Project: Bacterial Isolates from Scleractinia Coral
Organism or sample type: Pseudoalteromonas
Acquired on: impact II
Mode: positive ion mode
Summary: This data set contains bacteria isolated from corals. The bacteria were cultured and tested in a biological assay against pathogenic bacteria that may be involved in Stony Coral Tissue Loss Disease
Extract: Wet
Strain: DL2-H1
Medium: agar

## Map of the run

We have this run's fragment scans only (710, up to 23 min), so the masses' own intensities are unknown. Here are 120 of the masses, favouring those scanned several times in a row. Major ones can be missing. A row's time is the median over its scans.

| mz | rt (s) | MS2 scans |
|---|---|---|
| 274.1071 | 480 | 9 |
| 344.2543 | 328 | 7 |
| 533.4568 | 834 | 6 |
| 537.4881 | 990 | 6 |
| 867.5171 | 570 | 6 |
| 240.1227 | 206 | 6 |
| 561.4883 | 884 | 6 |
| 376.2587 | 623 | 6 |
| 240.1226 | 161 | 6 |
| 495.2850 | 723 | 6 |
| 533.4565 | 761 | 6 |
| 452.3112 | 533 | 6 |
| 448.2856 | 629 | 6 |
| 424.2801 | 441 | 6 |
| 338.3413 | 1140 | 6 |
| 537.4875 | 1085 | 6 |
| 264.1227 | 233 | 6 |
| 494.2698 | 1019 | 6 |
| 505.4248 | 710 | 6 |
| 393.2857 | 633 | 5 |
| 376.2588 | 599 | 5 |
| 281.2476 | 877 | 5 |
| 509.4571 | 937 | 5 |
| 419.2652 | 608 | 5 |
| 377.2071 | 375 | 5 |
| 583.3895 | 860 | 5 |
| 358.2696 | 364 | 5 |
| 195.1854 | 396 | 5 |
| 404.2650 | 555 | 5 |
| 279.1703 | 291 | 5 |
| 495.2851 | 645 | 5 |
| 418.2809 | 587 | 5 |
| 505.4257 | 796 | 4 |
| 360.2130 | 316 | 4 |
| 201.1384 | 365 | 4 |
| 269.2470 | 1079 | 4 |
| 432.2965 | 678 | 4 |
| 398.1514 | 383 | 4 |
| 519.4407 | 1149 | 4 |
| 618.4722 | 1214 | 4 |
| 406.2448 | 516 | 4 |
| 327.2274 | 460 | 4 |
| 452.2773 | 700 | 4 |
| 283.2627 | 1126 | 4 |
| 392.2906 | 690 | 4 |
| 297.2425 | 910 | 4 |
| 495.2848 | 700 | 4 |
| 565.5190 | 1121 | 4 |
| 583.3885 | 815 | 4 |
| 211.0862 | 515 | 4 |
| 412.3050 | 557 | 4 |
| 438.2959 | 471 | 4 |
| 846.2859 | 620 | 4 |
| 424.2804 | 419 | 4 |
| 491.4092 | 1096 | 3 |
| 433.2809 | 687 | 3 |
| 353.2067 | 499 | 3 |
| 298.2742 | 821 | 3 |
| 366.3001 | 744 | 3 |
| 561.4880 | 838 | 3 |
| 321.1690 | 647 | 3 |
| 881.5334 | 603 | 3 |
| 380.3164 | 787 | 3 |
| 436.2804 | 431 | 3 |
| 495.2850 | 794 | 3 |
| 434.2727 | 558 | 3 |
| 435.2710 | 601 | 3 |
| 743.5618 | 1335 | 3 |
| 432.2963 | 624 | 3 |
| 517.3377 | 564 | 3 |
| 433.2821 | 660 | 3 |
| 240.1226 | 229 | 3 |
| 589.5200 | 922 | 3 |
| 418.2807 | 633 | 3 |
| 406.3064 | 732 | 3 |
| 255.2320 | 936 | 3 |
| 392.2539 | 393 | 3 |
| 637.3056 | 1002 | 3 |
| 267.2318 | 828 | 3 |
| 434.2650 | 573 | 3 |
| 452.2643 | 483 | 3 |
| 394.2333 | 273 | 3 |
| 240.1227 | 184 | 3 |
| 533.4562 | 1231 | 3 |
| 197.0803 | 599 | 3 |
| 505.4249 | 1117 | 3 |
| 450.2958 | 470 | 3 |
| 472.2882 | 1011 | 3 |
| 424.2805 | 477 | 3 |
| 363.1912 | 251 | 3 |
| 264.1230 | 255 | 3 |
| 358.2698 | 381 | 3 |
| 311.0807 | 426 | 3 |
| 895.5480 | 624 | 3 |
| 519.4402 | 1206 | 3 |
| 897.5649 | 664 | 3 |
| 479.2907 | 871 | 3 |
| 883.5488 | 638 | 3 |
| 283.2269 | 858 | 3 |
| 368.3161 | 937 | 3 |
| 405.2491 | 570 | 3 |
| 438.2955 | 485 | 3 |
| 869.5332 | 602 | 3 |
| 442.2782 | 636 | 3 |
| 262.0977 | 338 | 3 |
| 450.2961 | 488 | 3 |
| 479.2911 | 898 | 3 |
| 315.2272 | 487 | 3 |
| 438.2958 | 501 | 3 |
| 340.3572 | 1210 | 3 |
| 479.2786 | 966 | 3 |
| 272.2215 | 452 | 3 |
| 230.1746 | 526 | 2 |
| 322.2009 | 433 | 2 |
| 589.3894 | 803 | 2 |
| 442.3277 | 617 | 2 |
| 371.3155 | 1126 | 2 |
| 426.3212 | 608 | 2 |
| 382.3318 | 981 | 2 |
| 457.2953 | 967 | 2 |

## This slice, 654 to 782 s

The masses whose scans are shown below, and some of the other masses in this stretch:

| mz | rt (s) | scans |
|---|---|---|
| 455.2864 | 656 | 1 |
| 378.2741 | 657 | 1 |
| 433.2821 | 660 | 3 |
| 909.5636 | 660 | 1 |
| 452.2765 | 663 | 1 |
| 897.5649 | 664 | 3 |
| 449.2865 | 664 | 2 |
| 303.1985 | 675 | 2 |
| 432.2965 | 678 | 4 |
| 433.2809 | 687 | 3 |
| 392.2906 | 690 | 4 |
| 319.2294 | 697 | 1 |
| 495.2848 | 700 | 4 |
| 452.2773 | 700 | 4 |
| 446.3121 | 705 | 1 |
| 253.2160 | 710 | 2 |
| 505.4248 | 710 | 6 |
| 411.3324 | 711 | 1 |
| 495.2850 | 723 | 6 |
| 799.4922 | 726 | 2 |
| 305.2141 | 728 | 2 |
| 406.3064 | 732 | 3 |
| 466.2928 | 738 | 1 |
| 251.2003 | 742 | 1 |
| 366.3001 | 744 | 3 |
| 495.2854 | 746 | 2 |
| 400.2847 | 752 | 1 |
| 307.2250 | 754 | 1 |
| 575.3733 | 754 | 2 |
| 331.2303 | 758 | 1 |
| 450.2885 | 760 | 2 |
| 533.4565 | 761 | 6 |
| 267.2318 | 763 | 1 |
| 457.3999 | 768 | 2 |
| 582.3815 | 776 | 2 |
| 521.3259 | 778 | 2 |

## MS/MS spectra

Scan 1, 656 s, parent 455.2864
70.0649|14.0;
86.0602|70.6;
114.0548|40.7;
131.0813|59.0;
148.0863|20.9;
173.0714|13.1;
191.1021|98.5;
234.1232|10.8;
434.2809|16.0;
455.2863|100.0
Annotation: Fragments with one fitting formula: 148.0863 C8H10N3+, 131.0813 C5H11N2O2+, 114.0548 C5H8NO2+, 86.0602 C4H8NO+, 70.0649 C4H8N+. Ranked ion formulas (unconfirmed): C22H39N4O6+, score 0.13. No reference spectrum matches.

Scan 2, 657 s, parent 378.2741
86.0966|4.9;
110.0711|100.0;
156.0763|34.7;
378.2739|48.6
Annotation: C21H36N3O3+; most likely C21H35N3O3 as [M+H]+. No structure assigned. Confidence 0.98. Likely class: Carboxylic acids and derivatives.
Annotated peaks:
  86.0966 C5H12N+
  110.0711 C5H8N3+
  156.0763 C6H10N3O2+
  378.2739 precursor

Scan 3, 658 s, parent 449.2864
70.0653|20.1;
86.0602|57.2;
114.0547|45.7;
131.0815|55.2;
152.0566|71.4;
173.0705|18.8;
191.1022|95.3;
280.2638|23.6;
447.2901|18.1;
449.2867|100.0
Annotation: Fragments with one fitting formula: 131.0815 C5H11N2O2+, 114.0547 C5H8NO2+, 86.0602 C4H8NO+, 70.0653 C4H8N+. Commonly read as 70.0653 (proline immonium), though other structures fit. No formula scored well. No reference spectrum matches.

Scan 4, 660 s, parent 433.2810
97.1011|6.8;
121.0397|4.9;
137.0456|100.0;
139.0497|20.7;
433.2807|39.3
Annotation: Fragments with one fitting formula: 139.0497 C6H7N2O2+, 97.1011 C7H13+. Ranked ion formulas (unconfirmed): C23H37N4O4+, score 0.15. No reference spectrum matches.

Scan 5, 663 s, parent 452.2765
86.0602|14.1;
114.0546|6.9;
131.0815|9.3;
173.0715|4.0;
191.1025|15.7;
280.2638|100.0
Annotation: Fragments with one fitting formula: 131.0815 C5H11N2O2+, 114.0546 C5H8NO2+, 86.0602 C4H8NO+. Ranked ion formulas (unconfirmed): C23H38N3O6+, score 0.14. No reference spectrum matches.

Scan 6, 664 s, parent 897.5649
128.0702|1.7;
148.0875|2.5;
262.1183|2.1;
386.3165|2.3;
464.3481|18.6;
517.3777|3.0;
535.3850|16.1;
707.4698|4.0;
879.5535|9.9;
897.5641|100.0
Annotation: C43H77N8O12+; most likely C43H76N8O12 as [M+H]+. No structure assigned. Confidence 0.75.
Annotated peaks:
  128.0702 C6H10NO2+
  148.0875 C8H10N3+
  262.1183 C13H16N3O3+
  386.3165 C24H40N3O+
  517.3777 C29H49N4O4+
  879.5535 C43H75N8O11+
  897.5641 precursor
Candidates for C43H76N8O12 [M+H]+, with the chance of each:
  CCCCCCCCCCCCCCCC(=O)NC(Cc1cnc[nH]1)C(O)CC(O)CC(=O)NC(C)C(=O)NC(CCCN(O)C(C)=O)C(=O)NC(CCCN(O)C(C)=O)C(=O)O (in silico) 0.12
  none of these 0.88

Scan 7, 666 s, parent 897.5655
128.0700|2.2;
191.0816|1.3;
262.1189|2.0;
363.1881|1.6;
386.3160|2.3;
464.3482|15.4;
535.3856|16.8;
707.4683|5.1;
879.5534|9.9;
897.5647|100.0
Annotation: C43H77N8O12+; most likely C43H76N8O12 as [M+H]+. No structure assigned. A better scan would help confirm this. Confidence 0.71.
Annotated peaks:
  128.0700 C6H10NO2+
  191.0816 C10H11N2O2+
  262.1189 C13H16N3O3+
  386.3160 C24H40N3O+
  879.5534 C43H75N8O11+
  897.5647 precursor

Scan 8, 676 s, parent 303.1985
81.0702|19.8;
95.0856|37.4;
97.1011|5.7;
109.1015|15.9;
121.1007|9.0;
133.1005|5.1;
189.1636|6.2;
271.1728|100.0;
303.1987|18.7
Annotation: Precursor loses CH4O to 271.1728. Ranked ion formulas (unconfirmed): C16H31O3S+, score 0.86. If C16H31O3S+: assigned product ions: 271.1728 C15H27O2S+, 189.1636 C14H21+, 133.1005 C10H13+, 121.1007 C9H13+, 109.1015 C8H13+, 97.1011 C7H13+, 95.0856 C7H11+, 81.0702 C6H9+. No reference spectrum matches.

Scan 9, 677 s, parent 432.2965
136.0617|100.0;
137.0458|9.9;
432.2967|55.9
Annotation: C23H38N5O3+; most likely C23H37N5O3 as [M+H]+. No structure assigned. Confidence 0.96. Likely class: Imidazopyrimidines.
Annotated peaks:
  136.0617 C5H6N5+
  137.0458 C5H5N4O+
  432.2967 precursor
Candidates for C23H37N5O3 [M+H]+, with the chance of each:
  O=C(O)CCCCCCCCCCCCCCCCC(=O)Nc1ncnc2nc[nH]c12 (in silico) 0.13
  9-(6-aminopurin-9-yl)-8-oxooctadecanoic acid, CCCCCCCCCC(C(=O)CCCCCCC(=O)O)n1cnc2c(N)ncnc21 0.05
  10-(6-aminopurin-9-yl)-8-oxooctadecanoic acid, CCCCCCCCC(CC(=O)CCCCCCC(=O)O)n1cnc2c(N)ncnc21 0.03
  none of these 0.79

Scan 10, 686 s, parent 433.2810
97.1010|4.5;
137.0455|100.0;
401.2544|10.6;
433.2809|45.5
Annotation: Precursor loses CH4O to 401.2544. Ranked ion formulas (unconfirmed): C23H37N4O4+, score 0.16. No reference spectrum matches.

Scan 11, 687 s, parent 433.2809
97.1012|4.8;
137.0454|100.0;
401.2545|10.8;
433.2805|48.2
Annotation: Precursor loses CH4O to 401.2545. Ranked ion formulas (unconfirmed): C23H37N4O4+, score 0.16. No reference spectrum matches.

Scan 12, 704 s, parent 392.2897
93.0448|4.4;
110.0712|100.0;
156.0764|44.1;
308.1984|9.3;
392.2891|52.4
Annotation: C22H38N3O3+; most likely C22H37N3O3 as [M+H]+. No structure assigned. Confidence 0.80. Likely class: Carboxylic acids and derivatives.
Annotated peaks:
  93.0448 C5H5N2+
  110.0712 C5H8N3+
  156.0764 C6H10N3O2+
  308.1984 C16H26N3O3+
  392.2891 precursor

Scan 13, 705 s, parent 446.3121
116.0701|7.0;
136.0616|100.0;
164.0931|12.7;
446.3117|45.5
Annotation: Fragments with one fitting formula: 116.0701 C5H10NO2+. No formula scored well. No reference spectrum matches.

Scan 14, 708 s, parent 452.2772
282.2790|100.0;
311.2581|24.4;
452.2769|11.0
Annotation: C21H43NO7P+; most likely C21H42NO7P as [M+H]+. No structure assigned. Confidence 0.81.
Annotated peaks:
  282.2790 C18H36NO+
  311.2581 C19H35O3+
  452.2769 precursor

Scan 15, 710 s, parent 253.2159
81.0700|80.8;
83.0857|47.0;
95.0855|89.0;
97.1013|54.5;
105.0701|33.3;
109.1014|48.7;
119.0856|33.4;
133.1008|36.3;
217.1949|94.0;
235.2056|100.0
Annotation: The ion is C16H29O2+. Confidence 1.00.
Annotated peaks:
  81.0700 C6H9+
  83.0857 C6H11+
  95.0855 C7H11+
  97.1013 C7H13+
  105.0701 C8H9+
  109.1014 C8H13+
  119.0856 C9H11+
  133.1008 C10H13+
  217.1949 C16H25+
  235.2056 C16H27O+

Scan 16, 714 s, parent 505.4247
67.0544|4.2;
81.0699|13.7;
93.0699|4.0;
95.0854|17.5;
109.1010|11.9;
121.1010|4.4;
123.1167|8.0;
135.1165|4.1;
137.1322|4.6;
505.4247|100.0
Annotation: The ion is C32H57O4+. Confidence 0.99.
Annotated peaks:
  67.0544 C5H7+
  81.0699 C6H9+
  93.0699 C7H9+
  95.0854 C7H11+
  109.1010 C8H13+
  121.1010 C9H13+
  123.1167 C9H15+
  135.1165 C10H15+
  137.1322 C10H17+
  505.4247 precursor

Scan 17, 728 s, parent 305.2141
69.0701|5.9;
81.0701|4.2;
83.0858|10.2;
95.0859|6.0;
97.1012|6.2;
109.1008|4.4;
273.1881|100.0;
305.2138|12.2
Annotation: Precursor loses CH4O to 273.1881. Ranked ion formulas (unconfirmed): C16H33O3S+, score 0.82. Top candidate: [M+H]+ of C16H32O3S. If C16H33O3S+: fragments: 273.1881 C15H29O2S+, 109.1008 C8H13+, 97.1012 C7H13+, 95.0859 C7H11+, 83.0858 C6H11+, 81.0701 C6H9+, 69.0701 C5H9+. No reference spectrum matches.

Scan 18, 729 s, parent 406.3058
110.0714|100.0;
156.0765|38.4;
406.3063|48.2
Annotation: C23H40N3O3+; most likely C23H39N3O3 as [M+H]+. No structure assigned. Confidence 0.99. Likely class: Carboxylic acids and derivatives.
Annotated peaks:
  110.0714 C5H8N3+
  156.0765 C6H10N3O2+
  406.3063 precursor

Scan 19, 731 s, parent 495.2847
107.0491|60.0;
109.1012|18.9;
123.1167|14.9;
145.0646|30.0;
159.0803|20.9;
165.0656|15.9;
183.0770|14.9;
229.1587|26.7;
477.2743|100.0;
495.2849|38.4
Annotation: C29H39N2O5+; most likely C29H38N2O5 as [M+H]+. No structure assigned. Confidence 0.92.
Annotated peaks:
  107.0491 C7H7O+
  109.1012 C8H13+
  123.1167 C9H15+
  145.0646 C10H9O+
  159.0803 C11H11O+
  165.0656 C8H9N2O2+
  183.0770 C8H11N2O3+
  229.1587 C16H21O+
  477.2743 C29H37N2O4+
  495.2849 precursor
Candidates for C29H38N2O5 [M+H]+, with the chance of each:
  Ikarugamycin epoxide, CCC1C(C)CC2C3CC4C=CC(O)=C5C(=O)NC(CCCNC(=O)C=CCC4C3C3OC3C12)C5=O 0.18
  Xanthobaccin C, CCC1CC2CC3C4CC=CC(=O)NCCCC5NC(=O)C(=C5O)C(=O)C=CC4CC(=O)C3C2C1C 0.05
  none of these 0.77

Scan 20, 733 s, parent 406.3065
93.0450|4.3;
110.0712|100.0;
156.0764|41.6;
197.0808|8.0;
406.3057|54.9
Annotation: C23H40N3O3+; most likely C23H39N3O3 as [M+H]+. No structure assigned. Confidence 0.99. Likely class: Carboxylic acids and derivatives.
Annotated peaks:
  93.0450 C5H5N2+
  110.0712 C5H8N3+
  156.0764 C6H10N3O2+
  406.3057 precursor

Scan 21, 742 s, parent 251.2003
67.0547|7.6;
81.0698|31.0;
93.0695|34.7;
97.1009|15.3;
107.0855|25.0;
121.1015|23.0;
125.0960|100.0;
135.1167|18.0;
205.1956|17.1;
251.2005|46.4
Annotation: The ion is C16H27O2+. Confidence 0.96.
Annotated peaks:
  67.0547 C5H7+
  81.0698 C6H9+
  93.0695 C7H9+
  97.1009 C7H13+
  107.0855 C8H11+
  121.1015 C9H13+
  125.0960 C8H13O+
  135.1167 C10H15+
  205.1956 C15H25+
  251.2005 precursor

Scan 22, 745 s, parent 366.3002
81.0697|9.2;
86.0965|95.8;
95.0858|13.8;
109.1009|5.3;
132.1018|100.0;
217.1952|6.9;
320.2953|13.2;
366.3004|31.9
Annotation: Lipid FA 16:2 amide of leucine (C22H39NO3, [M+H]+), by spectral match.
Annotated peaks:
  81.0697 C6H9+
  86.0965 C5H12N+
  95.0858 C7H11+
  109.1009 C8H13+
  132.1018 C6H14NO2+
  217.1952 C16H25+
  320.2953 C21H38NO+
  366.3004 precursor

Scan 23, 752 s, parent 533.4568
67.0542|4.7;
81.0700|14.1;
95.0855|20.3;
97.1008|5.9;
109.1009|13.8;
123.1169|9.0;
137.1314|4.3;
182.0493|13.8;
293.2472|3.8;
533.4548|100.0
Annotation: Ranked ion formulas (unconfirmed): C34H61O4+, score 0.82. Top candidate: [M+H]+ of C34H60O4. If C34H61O4+: fragment formulas: 293.2472 C19H33O2+, 137.1314 C10H17+, 123.1169 C9H15+, 109.1009 C8H13+, 97.1008 C7H13+, 95.0855 C7H11+, 81.0700 C6H9+, 67.0542 C5H7+. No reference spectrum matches.

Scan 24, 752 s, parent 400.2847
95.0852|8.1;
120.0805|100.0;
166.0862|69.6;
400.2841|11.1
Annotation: C25H38NO3+; most likely C25H37NO3 as [M+H]+. No structure assigned. Confidence 0.95. Likely class: Carboxylic acids and derivatives.
Annotated peaks:
  95.0852 C7H11+
  120.0805 C8H10N+
  166.0862 C9H12NO2+
  400.2841 precursor

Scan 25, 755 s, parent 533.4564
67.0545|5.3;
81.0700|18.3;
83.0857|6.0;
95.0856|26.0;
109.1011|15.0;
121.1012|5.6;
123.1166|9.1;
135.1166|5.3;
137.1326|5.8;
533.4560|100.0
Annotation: Best ion formula, uncertain: C34H61O4+. Confidence 0.58.
Annotated peaks:
  67.0545 C5H7+
  81.0700 C6H9+
  83.0857 C6H11+
  95.0856 C7H11+
  109.1011 C8H13+
  121.1012 C9H13+
  123.1166 C9H15+
  135.1166 C10H15+
  137.1326 C10H17+
  533.4560 precursor

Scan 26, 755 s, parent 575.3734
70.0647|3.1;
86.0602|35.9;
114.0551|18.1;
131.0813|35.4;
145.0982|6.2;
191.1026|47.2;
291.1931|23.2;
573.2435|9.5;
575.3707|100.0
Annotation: Fragments with one fitting formula: 131.0813 C5H11N2O2+, 114.0551 C5H8NO2+, 86.0602 C4H8NO+, 70.0647 C4H8N+. Ranked ion formulas (unconfirmed): C29H55N2O7S+, score 0.10. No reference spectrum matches.

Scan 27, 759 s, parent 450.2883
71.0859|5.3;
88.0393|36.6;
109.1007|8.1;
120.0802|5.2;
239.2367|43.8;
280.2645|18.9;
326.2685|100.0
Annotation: Best ion formula, uncertain: C22H44NO6S+. Confidence 0.70.
Annotated peaks:
  71.0859 C5H11+
  88.0393 C3H6NO2+
  109.1007 C8H13+
  120.0802 C8H10N+
  239.2367 C16H31O+
  280.2645 C18H34NO+
  326.2685 C19H36NO3+

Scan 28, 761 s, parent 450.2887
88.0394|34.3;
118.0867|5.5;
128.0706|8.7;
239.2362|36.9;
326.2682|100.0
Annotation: Best ion formula, uncertain: C22H44NO6S+. Confidence 0.70.
Annotated peaks:
  88.0394 C3H6NO2+
  118.0867 C5H12NO2+
  128.0706 C6H10NO2+
  239.2362 C16H31O+
  326.2682 C19H36NO3+

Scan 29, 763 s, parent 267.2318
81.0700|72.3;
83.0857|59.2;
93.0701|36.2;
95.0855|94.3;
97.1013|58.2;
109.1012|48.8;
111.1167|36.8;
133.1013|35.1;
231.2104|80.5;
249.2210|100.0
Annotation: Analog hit: FA 18:2 | [M+H]+ | delta -14.0157 | -CH2. Ion C17H31O2+, neutral C17H30O2. Likely change: one CH2 fewer (demethylated form or lower homolog).
Annotated peaks:
  81.0700 C6H9+
  83.0857 C6H11+
  93.0701 C7H9+
  95.0855 C7H11+
  97.1013 C7H13+
  109.1012 C8H13+
  111.1167 C8H15+
  133.1013 C10H13+
  231.2104 C17H27+
  249.2210 C17H29O+

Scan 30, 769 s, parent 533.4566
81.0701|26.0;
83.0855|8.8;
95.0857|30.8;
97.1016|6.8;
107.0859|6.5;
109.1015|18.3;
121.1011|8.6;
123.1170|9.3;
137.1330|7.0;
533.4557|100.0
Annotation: Elutes with scan 29, and together they fit one molecule, C17H30O2, as [M+H]+ there and [2M+H]+ here. So this ion is probably C34H61O4+.
Annotated peaks:
  81.0701 C6H9+
  83.0855 C6H11+
  95.0857 C7H11+
  97.1016 C7H13+
  107.0859 C8H11+
  109.1015 C8H13+
  121.1011 C9H13+
  123.1170 C9H15+
  137.1330 C10H17+
  533.4557 precursor

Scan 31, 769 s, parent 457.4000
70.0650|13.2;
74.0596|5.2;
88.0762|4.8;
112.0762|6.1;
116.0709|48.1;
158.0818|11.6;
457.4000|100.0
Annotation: Ranked ion formulas (unconfirmed): C26H53N2O4+, score 0.64. Top candidate: [M+H]+ of C26H52N2O4. If C26H53N2O4+: assigned product ions: 158.0818 C7H12NO3+, 116.0709 C5H10NO2+, 112.0762 C6H10NO+, 88.0762 C4H10NO+, 74.0596 C3H8NO+, 70.0650 C4H8N+. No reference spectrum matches.

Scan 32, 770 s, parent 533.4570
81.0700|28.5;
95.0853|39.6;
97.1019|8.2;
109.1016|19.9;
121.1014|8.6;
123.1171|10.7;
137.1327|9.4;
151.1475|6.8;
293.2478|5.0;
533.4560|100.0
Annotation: Comes out with scan 29, and the two masses fit one molecule, C17H30O2, as [M+H]+ there and [2M+H]+ here. That would make the ion C34H61O4+.
Annotated peaks:
  81.0700 C6H9+
  95.0853 C7H11+
  97.1019 C7H13+
  109.1016 C8H13+
  121.1014 C9H13+
  123.1171 C9H15+
  137.1327 C10H17+
  151.1475 C11H19+
  293.2478 C19H33O2+
  533.4560 precursor

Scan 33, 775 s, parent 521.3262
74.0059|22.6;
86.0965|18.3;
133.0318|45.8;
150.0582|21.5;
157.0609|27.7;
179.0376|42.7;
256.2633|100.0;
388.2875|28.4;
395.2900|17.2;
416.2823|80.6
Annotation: C25H49N2O7S+; most likely C25H48N2O7S as [M+H]+. No structure assigned. Confidence 0.87.
Annotated peaks:
  74.0059 C2H4NS+
  86.0965 C5H12N+
  133.0318 C5H9O2S+
  150.0582 C5H12NO2S+
  157.0609 C6H9N2O3+
  179.0376 C6H11O4S+
  256.2633 C16H34NO+
  388.2875 C21H42NO3S+
  395.2900 C22H39N2O4+
  416.2823 C22H42NO4S+
Candidates for C25H48N2O7S [M+H]+, with the chance of each:
  CCCCCCCCCCCCCCCC(=O)NC(CSCC(O)CO)C(=O)NC(CO)C(=O)O 0.48
  CCCCCCCCCCCCCCCC(=O)OC(CO)CSCC(N)C(=O)NC(CO)C(=O)O 0.07
  CCCCCCCCCCCCCCCC(=O)OCC(O)CSCC(N)C(=O)NC(CO)C(=O)O 0.06
  none of these 0.39

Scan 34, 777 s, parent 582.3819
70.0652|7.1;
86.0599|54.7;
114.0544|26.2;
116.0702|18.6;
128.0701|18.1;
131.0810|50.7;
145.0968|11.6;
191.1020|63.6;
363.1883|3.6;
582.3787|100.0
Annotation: Fragments with one fitting formula: 145.0968 C6H13N2O2+, 131.0810 C5H11N2O2+, 116.0702 C5H10NO2+, 114.0544 C5H8NO2+, 86.0599 C4H8NO+, 70.0652 C4H8N+. No formula scored well. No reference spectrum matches.

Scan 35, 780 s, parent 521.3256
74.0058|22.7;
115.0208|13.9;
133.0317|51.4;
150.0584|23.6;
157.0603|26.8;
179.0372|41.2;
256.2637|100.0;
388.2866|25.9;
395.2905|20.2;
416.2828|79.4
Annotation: C25H49N2O7S+; most likely C25H48N2O7S as [M+H]+. No structure assigned. Confidence 0.87.
Annotated peaks:
  74.0058 C2H4NS+
  115.0208 C5H7OS+
  133.0317 C5H9O2S+
  150.0584 C5H12NO2S+
  157.0603 C6H9N2O3+
  179.0372 C6H11O4S+
  256.2637 C16H34NO+
  395.2905 C22H39N2O4+
  416.2828 C22H42NO4S+
Candidates for C25H48N2O7S [M+H]+, with the chance of each:
  CCCCCCCCCCCCCCCC(=O)NC(CSCC(O)CO)C(=O)NC(CO)C(=O)O 0.48
  CCCCCCCCCCCCCCCC(=O)OC(CO)CSCC(N)C(=O)NC(CO)C(=O)O 0.07
  CCCCCCCCCCCCCCCC(=O)OCC(O)CSCC(N)C(=O)NC(CO)C(=O)O 0.06
  none of these 0.39

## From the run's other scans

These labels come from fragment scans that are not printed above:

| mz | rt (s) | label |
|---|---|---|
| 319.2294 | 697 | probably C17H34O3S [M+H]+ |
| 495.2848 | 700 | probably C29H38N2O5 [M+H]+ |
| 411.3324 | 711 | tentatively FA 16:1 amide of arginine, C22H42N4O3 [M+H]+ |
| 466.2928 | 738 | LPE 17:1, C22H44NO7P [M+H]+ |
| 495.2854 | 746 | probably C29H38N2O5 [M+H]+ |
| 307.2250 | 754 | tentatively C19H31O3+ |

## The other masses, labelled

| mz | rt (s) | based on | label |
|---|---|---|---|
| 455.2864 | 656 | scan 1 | not assigned |
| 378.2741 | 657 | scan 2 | probably C21H35N3O3 [M+H]+ |
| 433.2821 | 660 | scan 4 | not assigned |
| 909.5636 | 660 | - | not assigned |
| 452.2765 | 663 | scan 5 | not assigned |
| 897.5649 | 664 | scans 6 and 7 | probably C43H76N8O12 [M+H]+ |
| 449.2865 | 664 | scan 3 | not assigned |
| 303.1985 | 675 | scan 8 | not assigned |
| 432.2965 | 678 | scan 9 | probably C23H37N5O3 [M+H]+ |
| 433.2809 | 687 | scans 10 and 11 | not assigned |
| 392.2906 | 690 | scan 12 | probably C22H37N3O3 [M+H]+ |
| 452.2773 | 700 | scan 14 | probably C21H42NO7P [M+H]+ |
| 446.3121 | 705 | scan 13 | not assigned |
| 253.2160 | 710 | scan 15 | C16H29O2+ |
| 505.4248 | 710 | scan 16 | C32H57O4+ |
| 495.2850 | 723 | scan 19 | probably C29H38N2O5 [M+H]+ |
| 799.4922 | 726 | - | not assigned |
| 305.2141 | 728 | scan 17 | not assigned |
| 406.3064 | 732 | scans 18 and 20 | probably C23H39N3O3 [M+H]+ |
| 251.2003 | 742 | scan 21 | C16H27O2+ |
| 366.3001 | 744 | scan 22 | putatively FA 16:2 amide of leucine, C22H39NO3 [M+H]+ |
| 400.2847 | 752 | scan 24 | probably C25H37NO3 [M+H]+ |
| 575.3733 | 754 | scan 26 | not assigned |
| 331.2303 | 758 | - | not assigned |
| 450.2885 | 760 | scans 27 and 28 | tentatively C22H44NO6S+ |
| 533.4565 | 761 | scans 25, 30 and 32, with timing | probably [2M+H]+ of the molecule that gives 267.2318 (C17H30O2) |
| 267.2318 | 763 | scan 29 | probably C17H30O2 [M+H]+ |
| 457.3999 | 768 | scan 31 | not assigned |
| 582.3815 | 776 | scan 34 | not assigned |
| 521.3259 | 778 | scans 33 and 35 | probably C25H48N2O7S [M+H]+ |

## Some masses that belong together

- At 763 s, 2 masses probably come from one molecule, C17H30O2: 267.2318 [M+H]+ and 533.4565 [2M+H]+.